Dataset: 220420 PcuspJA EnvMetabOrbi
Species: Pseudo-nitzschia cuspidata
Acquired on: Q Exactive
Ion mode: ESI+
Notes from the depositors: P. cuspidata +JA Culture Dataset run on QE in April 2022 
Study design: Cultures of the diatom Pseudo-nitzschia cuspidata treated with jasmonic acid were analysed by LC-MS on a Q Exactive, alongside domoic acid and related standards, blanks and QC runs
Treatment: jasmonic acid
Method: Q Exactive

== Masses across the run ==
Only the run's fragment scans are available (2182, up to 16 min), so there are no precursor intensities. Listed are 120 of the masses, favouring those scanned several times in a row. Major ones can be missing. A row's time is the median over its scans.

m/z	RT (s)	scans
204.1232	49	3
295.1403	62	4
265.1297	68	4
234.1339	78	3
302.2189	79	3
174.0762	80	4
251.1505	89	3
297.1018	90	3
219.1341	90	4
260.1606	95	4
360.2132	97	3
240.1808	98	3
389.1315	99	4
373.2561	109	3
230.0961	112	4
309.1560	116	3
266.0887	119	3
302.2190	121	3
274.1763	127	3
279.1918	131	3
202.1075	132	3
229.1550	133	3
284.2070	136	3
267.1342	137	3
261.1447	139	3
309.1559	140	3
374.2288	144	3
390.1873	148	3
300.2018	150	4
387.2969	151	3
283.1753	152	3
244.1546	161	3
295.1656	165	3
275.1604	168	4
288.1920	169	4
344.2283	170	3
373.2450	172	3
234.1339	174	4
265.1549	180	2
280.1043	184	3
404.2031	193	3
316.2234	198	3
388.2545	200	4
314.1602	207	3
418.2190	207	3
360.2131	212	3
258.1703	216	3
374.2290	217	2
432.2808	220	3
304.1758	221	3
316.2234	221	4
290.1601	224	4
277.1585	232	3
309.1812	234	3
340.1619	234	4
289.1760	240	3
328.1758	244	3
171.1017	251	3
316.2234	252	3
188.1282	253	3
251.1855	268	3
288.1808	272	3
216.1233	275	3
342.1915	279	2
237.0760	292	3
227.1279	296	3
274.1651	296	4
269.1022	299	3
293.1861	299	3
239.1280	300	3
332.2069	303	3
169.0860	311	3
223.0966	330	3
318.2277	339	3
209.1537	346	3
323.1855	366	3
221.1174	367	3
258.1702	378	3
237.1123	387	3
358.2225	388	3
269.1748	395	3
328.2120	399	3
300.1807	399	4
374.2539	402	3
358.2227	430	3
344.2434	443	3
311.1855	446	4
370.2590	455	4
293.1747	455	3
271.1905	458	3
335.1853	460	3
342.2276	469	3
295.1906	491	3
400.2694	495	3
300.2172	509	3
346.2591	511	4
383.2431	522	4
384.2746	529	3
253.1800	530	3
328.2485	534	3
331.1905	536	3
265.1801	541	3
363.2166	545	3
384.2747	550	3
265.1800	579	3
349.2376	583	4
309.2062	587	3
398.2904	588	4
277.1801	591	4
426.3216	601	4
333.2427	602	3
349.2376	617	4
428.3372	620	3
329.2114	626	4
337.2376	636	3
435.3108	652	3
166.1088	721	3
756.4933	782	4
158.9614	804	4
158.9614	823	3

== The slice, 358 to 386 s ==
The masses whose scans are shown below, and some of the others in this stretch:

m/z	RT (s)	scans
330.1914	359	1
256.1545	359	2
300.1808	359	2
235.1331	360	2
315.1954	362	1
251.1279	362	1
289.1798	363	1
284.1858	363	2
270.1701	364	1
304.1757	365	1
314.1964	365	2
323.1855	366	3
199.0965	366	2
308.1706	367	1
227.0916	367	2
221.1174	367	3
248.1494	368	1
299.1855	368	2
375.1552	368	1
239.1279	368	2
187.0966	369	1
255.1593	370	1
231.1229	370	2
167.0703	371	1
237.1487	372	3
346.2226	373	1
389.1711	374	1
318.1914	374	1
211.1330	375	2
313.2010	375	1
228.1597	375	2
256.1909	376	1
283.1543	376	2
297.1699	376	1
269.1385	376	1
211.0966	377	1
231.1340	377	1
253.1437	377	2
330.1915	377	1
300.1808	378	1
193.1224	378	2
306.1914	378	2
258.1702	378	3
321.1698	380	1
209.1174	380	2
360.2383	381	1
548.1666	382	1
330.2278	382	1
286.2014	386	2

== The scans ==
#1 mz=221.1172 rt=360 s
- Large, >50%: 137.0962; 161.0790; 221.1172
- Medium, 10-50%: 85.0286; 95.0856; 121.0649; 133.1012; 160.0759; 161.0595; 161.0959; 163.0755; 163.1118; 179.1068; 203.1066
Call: The ion is C13H17O3+. Estimated probability 1.00.
Assigned peaks: 221.1172 = C13H17O3+ (precursor); 203.1066 = C13H15O2+ loss of H2O; 179.1068 = C11H15O2+ loss of C2H2O; 163.1118 = C11H15O+ loss of C2H2O2; 163.0755 = C10H11O2+ loss of C3H6O; 161.0959 = C11H13O+ loss of C2H4O2; 161.0595 = C10H9O2+ loss of C3H8O; 121.0649 = C8H9O+; 95.0856 = C7H11+; 85.0286 = C4H5O2+

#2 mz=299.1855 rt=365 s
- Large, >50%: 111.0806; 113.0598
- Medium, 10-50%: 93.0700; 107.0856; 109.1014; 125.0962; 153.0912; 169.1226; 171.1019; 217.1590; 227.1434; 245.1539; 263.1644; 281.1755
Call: The ion is C16H27O5+. Estimated probability 0.99.
Assigned peaks: 281.1755 = C16H25O4+ loss of H2O; 263.1644 = C16H23O3+ loss of 2 H2O; 245.1539 = C16H21O2+ loss of 3 H2O; 227.1434 = C16H19O+; 217.1590 = C15H21O+; 171.1019 = C9H15O3+; 169.1226 = C10H17O2+; 153.0912 = C9H13O2+; 125.0962 = C8H13O+; 113.0598 = C6H9O2+; 111.0806 = C7H11O+; 109.1014 = C8H13+; 107.0856 = C8H11+; 93.0700 = C7H9+

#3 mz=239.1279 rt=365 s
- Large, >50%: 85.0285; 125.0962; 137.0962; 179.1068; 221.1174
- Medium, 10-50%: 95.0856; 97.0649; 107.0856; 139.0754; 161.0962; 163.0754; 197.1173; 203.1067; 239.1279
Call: The ion is C13H19O4+. Estimated probability 1.00.
Assigned peaks: 239.1279 = C13H19O4+ (precursor); 221.1174 = C13H17O3+ loss of H2O; 203.1067 = C13H15O2+ loss of 2 H2O; 197.1173 = C11H17O3+ loss of C2H2O; 179.1068 = C11H15O2+ loss of C2H4O2; 163.0754 = C10H11O2+ loss of C3H8O2; 161.0962 = C11H13O+ loss of C2H6O3; 139.0754 = C8H11O2+; 125.0962 = C8H13O+; 107.0856 = C8H11+; 97.0649 = C6H9O+; 95.0856 = C7H11+; 85.0285 = C4H5O2+

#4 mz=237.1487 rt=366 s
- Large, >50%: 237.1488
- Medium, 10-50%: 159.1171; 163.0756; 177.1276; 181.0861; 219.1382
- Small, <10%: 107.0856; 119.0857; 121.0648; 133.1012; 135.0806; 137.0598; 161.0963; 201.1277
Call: The ion is C14H21O3+. Estimated probability 1.00.
Assigned peaks: 237.1488 = C14H21O3+ (precursor); 219.1382 = C14H19O2+ loss of H2O; 201.1277 = C14H17O+ loss of 2 H2O; 181.0861 = C10H13O3+ loss of C4H8; 177.1276 = C12H17O+ loss of C2H4O2; 163.0756 = C10H11O2+ loss of C4H10O; 161.0963 = C11H13O+ loss of C3H8O2; 159.1171 = C12H15+ loss of C2H6O3; 137.0598 = C8H9O2+; 135.0806 = C9H11O+; 121.0648 = C8H9O+; 119.0857 = C9H11+; 107.0856 = C8H11+

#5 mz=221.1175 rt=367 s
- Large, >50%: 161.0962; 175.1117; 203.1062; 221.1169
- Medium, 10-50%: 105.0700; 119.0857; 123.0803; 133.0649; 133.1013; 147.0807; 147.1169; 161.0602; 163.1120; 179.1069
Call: The ion is C13H17O3+. Estimated probability 1.00.
Assigned peaks: 221.1169 = C13H17O3+ (precursor); 203.1062 = C13H15O2+ loss of H2O; 179.1069 = C11H15O2+ loss of C2H2O; 175.1117 = C12H15O+ loss of CH2O2; 163.1120 = C11H15O+ loss of C2H2O2; 161.0962 = C11H13O+ loss of C2H4O2; 161.0602 = C10H9O2+ loss of C3H8O; 147.1169 = C11H15+ loss of C2H2O3; 147.0807 = C10H11O+ loss of C3H6O2; 133.0649 = C9H9O+ loss of C4H8O2; 119.0857 = C9H11+; 105.0700 = C8H9+

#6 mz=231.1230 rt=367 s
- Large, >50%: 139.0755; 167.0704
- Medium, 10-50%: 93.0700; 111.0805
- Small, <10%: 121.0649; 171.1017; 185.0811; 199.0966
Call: C11H19O5+; most likely C11H18O5 as [M+H]+. No structure assigned. Estimated probability 0.99.
Ranked candidates for C11H18O5 [M+H]+: dimethyl 4-oxononanedioate, COC(=O)CCCCC(=O)CCC(=O)OC 18%; none of these 82%
Assigned peaks: 199.0966 = C10H15O4+ loss of CH4O; 185.0811 = C9H13O4+ loss of C2H6O; 171.1017 = C9H15O3+ loss of C2H4O2; 167.0704 = C9H11O3+; 139.0755 = C8H11O2+ loss of C3H8O3; 121.0649 = C8H9O+; 111.0805 = C7H11O+; 93.0700 = C7H9+

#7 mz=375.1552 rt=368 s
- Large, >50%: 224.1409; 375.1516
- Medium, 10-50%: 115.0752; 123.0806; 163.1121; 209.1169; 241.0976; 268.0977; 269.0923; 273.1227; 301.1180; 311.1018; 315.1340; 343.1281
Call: Precursor loses CH4O to 343.1281, C2H4O2 to 315.1340. Formula candidates: C19H23N2O6+ 0.68. If right, neutral C19H22N2O6, [M+H]+. Under C19H23N2O6+: assigned ions: 315.1340 C17H19N2O4+, 301.1180 C16H17N2O4+, 269.0923 C15H13N2O3+, 268.0977 C16H14NO3+, 241.0976 C14H13N2O2+, 209.1169 C12H17O3+, 163.1121 C11H15O+, 115.0752 C6H11O2+. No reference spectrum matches.

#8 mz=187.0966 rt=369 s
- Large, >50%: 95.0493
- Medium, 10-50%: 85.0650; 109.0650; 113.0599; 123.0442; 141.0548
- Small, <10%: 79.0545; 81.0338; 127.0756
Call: C9H15O4+; most likely C9H14O4 as [M+H]+. No structure assigned. Estimated probability 0.74.
Ranked candidates for C9H14O4 [M+H]+: dimethyl (E)-hept-3-enedioate, COC(=O)CC=CCCC(=O)OC 27%; COC(=O)C1(C)OC12CCC2OC 4%; dimethyl 3-methylidenehexanedioate, C=C(CCC(=O)OC)CC(=O)OC 4%; none of these 65%
Assigned peaks: 141.0548 = C7H9O3+ loss of C2H6O; 127.0756 = C7H11O2+ loss of C2H4O2; 123.0442 = C7H7O2+; 113.0599 = C6H9O2+ loss of C3H6O2; 109.0650 = C7H9O+ loss of C2H6O3; 95.0493 = C6H7O+ loss of C3H8O3; 85.0650 = C5H9O+; 81.0338 = C5H5O+; 79.0545 = C6H7+

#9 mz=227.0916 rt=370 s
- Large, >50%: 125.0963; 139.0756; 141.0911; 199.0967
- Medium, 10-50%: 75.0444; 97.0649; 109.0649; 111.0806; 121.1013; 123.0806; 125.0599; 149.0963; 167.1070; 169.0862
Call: C11H15O5+; most likely C11H14O5 as [M+H]+. No structure assigned. Estimated probability 0.83.
Assigned peaks: 199.0967 = C10H15O4+ loss of CO; 169.0862 = C9H13O3+ loss of C2H2O2; 149.0963 = C10H13O+ loss of CH2O4; 141.0911 = C8H13O2+ loss of C3H2O3; 139.0756 = C8H11O2+ loss of C3H4O3; 125.0963 = C8H13O+; 125.0599 = C7H9O2+; 111.0806 = C7H11O+; 109.0649 = C7H9O+; 97.0649 = C6H9O+; 75.0444 = C3H7O2+

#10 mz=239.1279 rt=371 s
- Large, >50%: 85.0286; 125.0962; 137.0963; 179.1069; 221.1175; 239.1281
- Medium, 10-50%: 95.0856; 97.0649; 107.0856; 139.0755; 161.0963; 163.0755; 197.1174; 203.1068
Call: The ion is C13H19O4+. Estimated probability 1.00.
Assigned peaks: 239.1281 = C13H19O4+ (precursor); 221.1175 = C13H17O3+ loss of H2O; 203.1068 = C13H15O2+ loss of 2 H2O; 197.1174 = C11H17O3+ loss of C2H2O; 179.1069 = C11H15O2+ loss of C2H4O2; 163.0755 = C10H11O2+ loss of C3H8O2; 161.0963 = C11H13O+ loss of C2H6O3; 139.0755 = C8H11O2+; 125.0962 = C8H13O+; 107.0856 = C8H11+; 97.0649 = C6H9O+; 95.0856 = C7H11+; 85.0286 = C4H5O2+

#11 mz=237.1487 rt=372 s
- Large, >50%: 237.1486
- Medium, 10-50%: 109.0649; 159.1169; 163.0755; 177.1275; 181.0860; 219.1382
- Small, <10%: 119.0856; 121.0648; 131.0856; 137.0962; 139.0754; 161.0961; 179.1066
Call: The ion is C14H21O3+. Estimated probability 1.00.
Assigned peaks: 237.1486 = C14H21O3+ (precursor); 219.1382 = C14H19O2+ loss of H2O; 181.0860 = C10H13O3+ loss of C4H8; 179.1066 = C11H15O2+ loss of C3H6O; 177.1275 = C12H17O+ loss of C2H4O2; 163.0755 = C10H11O2+ loss of C4H10O; 161.0961 = C11H13O+ loss of C3H8O2; 159.1169 = C12H15+ loss of C2H6O3; 139.0754 = C8H11O2+ loss of C6H10O; 131.0856 = C10H11+; 121.0648 = C8H9O+; 119.0856 = C9H11+; 109.0649 = C7H9O+

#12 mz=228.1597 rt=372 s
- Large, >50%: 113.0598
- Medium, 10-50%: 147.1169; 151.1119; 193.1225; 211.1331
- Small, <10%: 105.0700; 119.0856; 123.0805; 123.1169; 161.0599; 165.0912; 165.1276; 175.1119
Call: The ion is C12H22NO3+. Estimated probability 1.00.
Assigned peaks: 211.1331 = C12H19O3+ loss of NH3; 193.1225 = C12H17O2+ loss of H2O + NH3; 175.1119 = C12H15O+ loss of 2 H2O + NH3; 165.1276 = C11H17O+ loss of CH5NO2; 165.0912 = C10H13O2+; 151.1119 = C10H15O+ loss of C2H7NO2; 147.1169 = C11H15+; 123.1169 = C9H15+; 119.0856 = C9H11+; 113.0598 = C6H9O2+; 105.0700 = C8H9+

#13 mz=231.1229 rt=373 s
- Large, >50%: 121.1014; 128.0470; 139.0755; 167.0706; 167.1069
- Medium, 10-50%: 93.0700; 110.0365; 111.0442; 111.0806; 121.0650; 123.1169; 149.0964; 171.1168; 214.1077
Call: Tentative composition C11H19O5+. Estimated probability 0.82.
Assigned peaks: 167.1069 = C10H15O2+ loss of CH2O2 + H2O; 167.0706 = C9H11O3+; 149.0964 = C10H13O+; 139.0755 = C8H11O2+ loss of C3H8O3; 123.1169 = C9H15+; 121.0650 = C8H9O+; 111.0806 = C7H11O+; 111.0442 = C6H7O2+; 110.0365 = C6H6O2+•; 93.0700 = C7H9+

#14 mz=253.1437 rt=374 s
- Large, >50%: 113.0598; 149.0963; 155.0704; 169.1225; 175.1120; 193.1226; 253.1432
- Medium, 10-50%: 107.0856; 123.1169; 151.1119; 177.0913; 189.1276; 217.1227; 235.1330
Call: The ion is C14H21O4+. Estimated probability 1.00.
Assigned peaks: 253.1432 = C14H21O4+ (precursor); 235.1330 = C14H19O3+ loss of H2O; 217.1227 = C14H17O2+ loss of 2 H2O; 193.1226 = C12H17O2+ loss of C2H4O2; 189.1276 = C13H17O+ loss of CH2O2 + H2O; 177.0913 = C11H13O2+ loss of C3H8O2; 175.1120 = C12H15O+ loss of C2H6O3; 169.1225 = C10H17O2+ loss of C4H4O2; 155.0704 = C8H11O3+ loss of C6H10O; 151.1119 = C10H15O+; 149.0963 = C10H13O+; 123.1169 = C9H15+; 113.0598 = C6H9O2+; 107.0856 = C8H11+

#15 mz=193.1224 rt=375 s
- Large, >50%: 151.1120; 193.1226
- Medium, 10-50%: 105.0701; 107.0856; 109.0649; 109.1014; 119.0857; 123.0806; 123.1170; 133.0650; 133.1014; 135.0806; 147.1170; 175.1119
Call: The ion is C12H17O2+. Estimated probability 1.00.
Assigned peaks: 193.1226 = C12H17O2+ (precursor); 175.1119 = C12H15O+ loss of H2O; 151.1120 = C10H15O+ loss of C2H2O; 147.1170 = C11H15+ loss of CH2O2; 135.0806 = C9H11O+ loss of C3H6O; 133.0650 = C9H9O+ loss of C3H8O; 123.1170 = C9H15+ loss of C3H2O2; 119.0857 = C9H11+ loss of C3H6O2; 109.1014 = C8H13+ loss of C4H4O2; 109.0649 = C7H9O+ loss of C5H8O; 107.0856 = C8H11+ loss of C4H6O2; 105.0701 = C8H9+ loss of C4H8O2

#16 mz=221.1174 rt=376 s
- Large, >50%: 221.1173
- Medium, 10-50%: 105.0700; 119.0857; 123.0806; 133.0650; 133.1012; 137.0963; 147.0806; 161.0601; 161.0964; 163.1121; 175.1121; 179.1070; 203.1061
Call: The ion is C13H17O3+. Estimated probability 1.00.
Assigned peaks: 221.1173 = C13H17O3+ (precursor); 203.1061 = C13H15O2+ loss of H2O; 179.1070 = C11H15O2+ loss of C2H2O; 175.1121 = C12H15O+ loss of CH2O2; 163.1121 = C11H15O+ loss of C2H2O2; 161.0964 = C11H13O+ loss of C2H4O2; 161.0601 = C10H9O2+ loss of C3H8O; 147.0806 = C10H11O+ loss of C3H6O2; 133.0650 = C9H9O+ loss of C4H8O2; 119.0857 = C9H11+; 105.0700 = C8H9+

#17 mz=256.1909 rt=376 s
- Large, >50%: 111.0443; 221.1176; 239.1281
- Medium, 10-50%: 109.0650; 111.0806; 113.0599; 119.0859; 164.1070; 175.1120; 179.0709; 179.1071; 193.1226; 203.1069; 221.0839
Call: C14H26NO3+; most likely C14H22O3 as [M+NH4]+. No structure assigned. Estimated probability 0.83.
Assigned peaks: 193.1226 = C12H17O2+; 179.1071 = C11H15O2+; 175.1120 = C12H15O+; 119.0859 = C9H11+; 113.0599 = C6H9O2+; 111.0806 = C7H11O+; 111.0443 = C6H7O2+; 109.0650 = C7H9O+

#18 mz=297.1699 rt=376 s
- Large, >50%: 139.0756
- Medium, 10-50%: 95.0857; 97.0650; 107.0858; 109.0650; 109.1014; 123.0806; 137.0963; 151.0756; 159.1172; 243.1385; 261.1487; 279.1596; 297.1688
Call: The ion is C16H25O5+. Estimated probability 1.00.
Assigned peaks: 297.1688 = C16H25O5+ (precursor); 279.1596 = C16H23O4+ loss of H2O; 261.1487 = C16H21O3+ loss of 2 H2O; 243.1385 = C16H19O2+ loss of 3 H2O; 159.1172 = C12H15+; 151.0756 = C9H11O2+; 139.0756 = C8H11O2+; 109.1014 = C8H13+; 109.0650 = C7H9O+; 107.0858 = C8H11+; 97.0650 = C6H9O+; 95.0857 = C7H11+

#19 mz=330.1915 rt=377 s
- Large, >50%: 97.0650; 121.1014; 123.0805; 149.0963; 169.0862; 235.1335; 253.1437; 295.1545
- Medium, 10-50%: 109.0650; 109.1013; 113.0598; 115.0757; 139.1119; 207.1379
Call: C16H28NO6+; most likely C16H24O6 as [M+NH4]+. No structure assigned. Estimated probability 0.95.
Assigned peaks: 295.1545 = C16H23O5+ loss of H2O + NH3; 253.1437 = C14H21O4+ loss of C2H7NO2; 235.1335 = C14H19O3+; 207.1379 = C13H19O2+; 169.0862 = C9H13O3+; 149.0963 = C10H13O+; 139.1119 = C9H15O+; 115.0757 = C6H11O2+; 113.0598 = C6H9O2+; 109.1013 = C8H13+; 109.0650 = C7H9O+; 97.0650 = C6H9O+

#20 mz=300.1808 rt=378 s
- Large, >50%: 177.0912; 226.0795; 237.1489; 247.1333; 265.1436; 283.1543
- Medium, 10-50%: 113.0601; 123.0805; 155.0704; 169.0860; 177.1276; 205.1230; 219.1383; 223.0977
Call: C15H26NO5+; most likely C15H22O5 as [M+NH4]+. No structure assigned. Estimated probability 0.95.
Assigned peaks: 283.1543 = C15H23O5+ loss of NH3; 265.1436 = C15H21O4+ loss of H2O + NH3; 247.1333 = C15H19O3+ loss of 2 H2O + NH3; 237.1489 = C14H21O3+ loss of CH5NO2; 219.1383 = C14H19O2+; 205.1230 = C13H17O2+; 177.1276 = C12H17O+; 169.0860 = C9H13O3+; 155.0704 = C8H11O3+; 113.0601 = C6H9O2+

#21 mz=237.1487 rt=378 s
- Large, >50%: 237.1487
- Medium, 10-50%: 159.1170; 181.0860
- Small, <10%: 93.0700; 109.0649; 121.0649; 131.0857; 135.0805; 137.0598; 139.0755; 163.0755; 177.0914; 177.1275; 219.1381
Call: The ion is C14H21O3+. Estimated probability 1.00.
Assigned peaks: 237.1487 = C14H21O3+ (precursor); 219.1381 = C14H19O2+ loss of H2O; 181.0860 = C10H13O3+ loss of C4H8; 177.1275 = C12H17O+ loss of C2H4O2; 177.0914 = C11H13O2+ loss of C3H8O; 163.0755 = C10H11O2+ loss of C4H10O; 159.1170 = C12H15+ loss of C2H6O3; 139.0755 = C8H11O2+ loss of C6H10O; 137.0598 = C8H9O2+; 135.0805 = C9H11O+; 131.0857 = C10H11+; 121.0649 = C8H9O+; 109.0649 = C7H9O+; 93.0700 = C7H9+

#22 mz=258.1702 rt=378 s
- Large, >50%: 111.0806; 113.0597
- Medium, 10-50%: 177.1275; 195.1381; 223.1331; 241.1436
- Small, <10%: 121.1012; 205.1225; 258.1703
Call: The ion is C13H24NO4+. Estimated probability 1.00. Class: Lactones.
Assigned peaks: 258.1703 = C13H24NO4+ (precursor); 241.1436 = C13H21O4+ loss of NH3; 223.1331 = C13H19O3+ loss of H2O + NH3; 205.1225 = C13H17O2+ loss of 2 H2O + NH3; 195.1381 = C12H19O2+ loss of CH5NO2; 177.1275 = C12H17O+; 113.0597 = C6H9O2+; 111.0806 = C7H11O+

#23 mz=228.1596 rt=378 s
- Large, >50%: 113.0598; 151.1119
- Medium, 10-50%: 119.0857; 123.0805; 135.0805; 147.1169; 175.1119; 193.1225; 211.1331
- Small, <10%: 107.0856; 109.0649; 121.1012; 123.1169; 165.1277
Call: The ion is C12H22NO3+. Estimated probability 1.00.
Assigned peaks: 211.1331 = C12H19O3+ loss of NH3; 193.1225 = C12H17O2+ loss of H2O + NH3; 175.1119 = C12H15O+ loss of 2 H2O + NH3; 165.1277 = C11H17O+ loss of CH5NO2; 151.1119 = C10H15O+ loss of C2H7NO2; 147.1169 = C11H15+; 135.0805 = C9H11O+; 123.1169 = C9H15+; 119.0857 = C9H11+; 113.0598 = C6H9O2+; 109.0649 = C7H9O+; 107.0856 = C8H11+

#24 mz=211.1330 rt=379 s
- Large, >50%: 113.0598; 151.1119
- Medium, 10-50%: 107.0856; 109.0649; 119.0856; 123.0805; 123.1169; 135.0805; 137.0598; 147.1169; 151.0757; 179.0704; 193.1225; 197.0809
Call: The ion is C12H19O3+. Estimated probability 1.00.
Assigned peaks: 193.1225 = C12H17O2+ loss of H2O; 151.1119 = C10H15O+ loss of C2H4O2; 151.0757 = C9H11O2+ loss of C3H8O; 147.1169 = C11H15+ loss of CH2O2 + H2O; 137.0598 = C8H9O2+ loss of C4H10O; 135.0805 = C9H11O+ loss of C3H8O2; 123.1169 = C9H15+ loss of C3H4O3; 119.0856 = C9H11+ loss of C3H8O3; 113.0598 = C6H9O2+ loss of C6H10O; 109.0649 = C7H9O+; 107.0856 = C8H11+

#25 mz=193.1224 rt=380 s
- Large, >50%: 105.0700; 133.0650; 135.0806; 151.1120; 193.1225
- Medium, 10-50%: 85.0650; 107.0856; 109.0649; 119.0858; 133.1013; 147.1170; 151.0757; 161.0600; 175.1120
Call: The ion is C12H17O2+. Estimated probability 1.00.
Assigned peaks: 193.1225 = C12H17O2+ (precursor); 175.1120 = C12H15O+ loss of H2O; 151.1120 = C10H15O+ loss of C2H2O; 151.0757 = C9H11O2+ loss of C3H6; 147.1170 = C11H15+ loss of CH2O2; 135.0806 = C9H11O+ loss of C3H6O; 133.0650 = C9H9O+ loss of C3H8O; 119.0858 = C9H11+ loss of C3H6O2; 109.0649 = C7H9O+ loss of C5H8O; 107.0856 = C8H11+ loss of C4H6O2; 105.0700 = C8H9+ loss of C4H8O2; 85.0650 = C5H9O+

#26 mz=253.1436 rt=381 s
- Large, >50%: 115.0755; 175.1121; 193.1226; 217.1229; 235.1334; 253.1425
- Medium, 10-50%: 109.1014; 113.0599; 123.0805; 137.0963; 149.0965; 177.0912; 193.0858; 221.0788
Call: The ion is C14H21O4+. Estimated probability 1.00.
Assigned peaks: 253.1425 = C14H21O4+ (precursor); 235.1334 = C14H19O3+ loss of H2O; 217.1229 = C14H17O2+ loss of 2 H2O; 193.1226 = C12H17O2+ loss of C2H4O2; 193.0858 = C11H13O3+ loss of C3H8O; 177.0912 = C11H13O2+ loss of C3H8O2; 175.1121 = C12H15O+ loss of C2H6O3; 149.0965 = C10H13O+; 115.0755 = C6H11O2+; 113.0599 = C6H9O2+; 109.1014 = C8H13+

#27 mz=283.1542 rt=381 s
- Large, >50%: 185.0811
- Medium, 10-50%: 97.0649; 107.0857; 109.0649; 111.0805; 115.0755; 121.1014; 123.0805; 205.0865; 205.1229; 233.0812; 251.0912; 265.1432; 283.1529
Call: Appears at about the same time as scan 20, and the two masses fit one molecule, C15H22O5, as [M+NH4]+ there and [M+H]+ here. That would make the ion C15H23O5+.
Assigned peaks: 283.1529 = C15H23O5+ (precursor); 265.1432 = C15H21O4+ loss of H2O; 205.1229 = C13H17O2+ loss of C2H6O3; 205.0865 = C12H13O3+; 185.0811 = C9H13O4+ loss of C6H10O; 115.0755 = C6H11O2+; 111.0805 = C7H11O+; 109.0649 = C7H9O+; 107.0857 = C8H11+; 97.0649 = C6H9O+

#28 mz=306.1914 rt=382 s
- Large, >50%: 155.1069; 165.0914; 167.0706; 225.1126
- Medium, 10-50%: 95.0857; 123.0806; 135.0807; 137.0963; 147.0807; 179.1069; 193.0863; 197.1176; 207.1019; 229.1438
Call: The ion is C14H28NO6+. Estimated probability 1.00.
Assigned peaks: 229.1438 = C12H21O4+ loss of C2H7NO2; 225.1126 = C12H17O4+; 207.1019 = C12H15O3+; 197.1176 = C11H17O3+; 193.0863 = C11H13O3+; 179.1069 = C11H15O2+; 167.0706 = C9H11O3+; 165.0914 = C10H13O2+; 155.1069 = C9H15O2+; 147.0807 = C10H11O+; 135.0807 = C9H11O+; 95.0857 = C7H11+

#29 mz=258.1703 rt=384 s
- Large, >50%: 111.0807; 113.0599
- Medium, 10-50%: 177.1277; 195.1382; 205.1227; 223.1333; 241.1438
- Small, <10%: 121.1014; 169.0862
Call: The ion is C13H24NO4+. Estimated probability 1.00. Class: Lactones.
Assigned peaks: 241.1438 = C13H21O4+ loss of NH3; 223.1333 = C13H19O3+ loss of H2O + NH3; 205.1227 = C13H17O2+ loss of 2 H2O + NH3; 195.1382 = C12H19O2+ loss of CH5NO2; 177.1277 = C12H17O+; 169.0862 = C9H13O3+ loss of C4H11NO; 113.0599 = C6H9O2+; 111.0807 = C7H11O+

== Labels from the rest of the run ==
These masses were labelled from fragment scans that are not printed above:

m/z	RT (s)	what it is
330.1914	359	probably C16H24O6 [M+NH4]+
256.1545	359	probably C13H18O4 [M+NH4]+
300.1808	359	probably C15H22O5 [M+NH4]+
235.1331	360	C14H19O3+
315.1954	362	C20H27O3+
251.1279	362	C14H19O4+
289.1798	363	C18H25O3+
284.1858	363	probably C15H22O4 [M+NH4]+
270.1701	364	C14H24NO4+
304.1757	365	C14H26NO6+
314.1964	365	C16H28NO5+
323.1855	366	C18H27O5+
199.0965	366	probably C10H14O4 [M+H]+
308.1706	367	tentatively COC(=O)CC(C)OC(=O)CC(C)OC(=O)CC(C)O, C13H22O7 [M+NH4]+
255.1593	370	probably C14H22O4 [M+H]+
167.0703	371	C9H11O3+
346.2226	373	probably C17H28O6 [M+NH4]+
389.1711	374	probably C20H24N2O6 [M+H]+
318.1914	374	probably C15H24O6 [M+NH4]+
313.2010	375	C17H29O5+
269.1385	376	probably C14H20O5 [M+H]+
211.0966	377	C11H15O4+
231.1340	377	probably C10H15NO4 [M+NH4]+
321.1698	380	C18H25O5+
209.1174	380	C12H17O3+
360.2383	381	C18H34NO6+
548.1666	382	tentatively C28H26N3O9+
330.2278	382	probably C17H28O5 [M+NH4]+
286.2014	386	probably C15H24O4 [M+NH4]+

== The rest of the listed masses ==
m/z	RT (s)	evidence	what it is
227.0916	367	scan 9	probably C11H14O5 [M+H]+
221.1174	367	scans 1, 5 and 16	C13H17O3+
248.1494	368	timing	probably [M+NH4]+ of the molecule that gives 231.1229 (C11H18O5)
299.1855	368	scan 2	C16H27O5+
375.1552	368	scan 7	unknown
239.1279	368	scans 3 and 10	C13H19O4+
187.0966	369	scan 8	probably C9H14O4 [M+H]+
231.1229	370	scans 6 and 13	probably C11H18O5 [M+H]+
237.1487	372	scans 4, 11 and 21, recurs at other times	C14H21O3+ (perhaps background, or a peak's tail)
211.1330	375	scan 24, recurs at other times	C12H19O3+ (perhaps background, or a peak's tail)
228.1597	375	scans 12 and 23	C12H22NO3+
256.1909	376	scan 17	probably C14H22O3 [M+NH4]+
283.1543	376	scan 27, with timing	probably [M+H-H2O]+ of the molecule that gives 318.1914 (C15H24O6)
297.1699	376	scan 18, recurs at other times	C16H25O5+ (perhaps background, or a peak's tail)
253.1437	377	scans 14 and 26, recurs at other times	C14H21O4+ (perhaps background, or a peak's tail)
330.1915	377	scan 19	probably C16H24O6 [M+NH4]+
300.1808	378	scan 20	probably C15H22O5 [M+NH4]+
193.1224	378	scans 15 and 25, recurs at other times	C12H17O2+ (perhaps background, or a peak's tail)
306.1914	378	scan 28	C14H28NO6+
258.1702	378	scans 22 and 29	C13H24NO4+

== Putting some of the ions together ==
- At 370 s, 2 masses probably come from one molecule, C11H18O5: 231.1229 [M+H]+ and 248.1494 [M+NH4]+.
- At 374 s, 2 masses probably come from one molecule, C15H24O6: 318.1914 [M+NH4]+ and 283.1543 [M+H-H2O]+.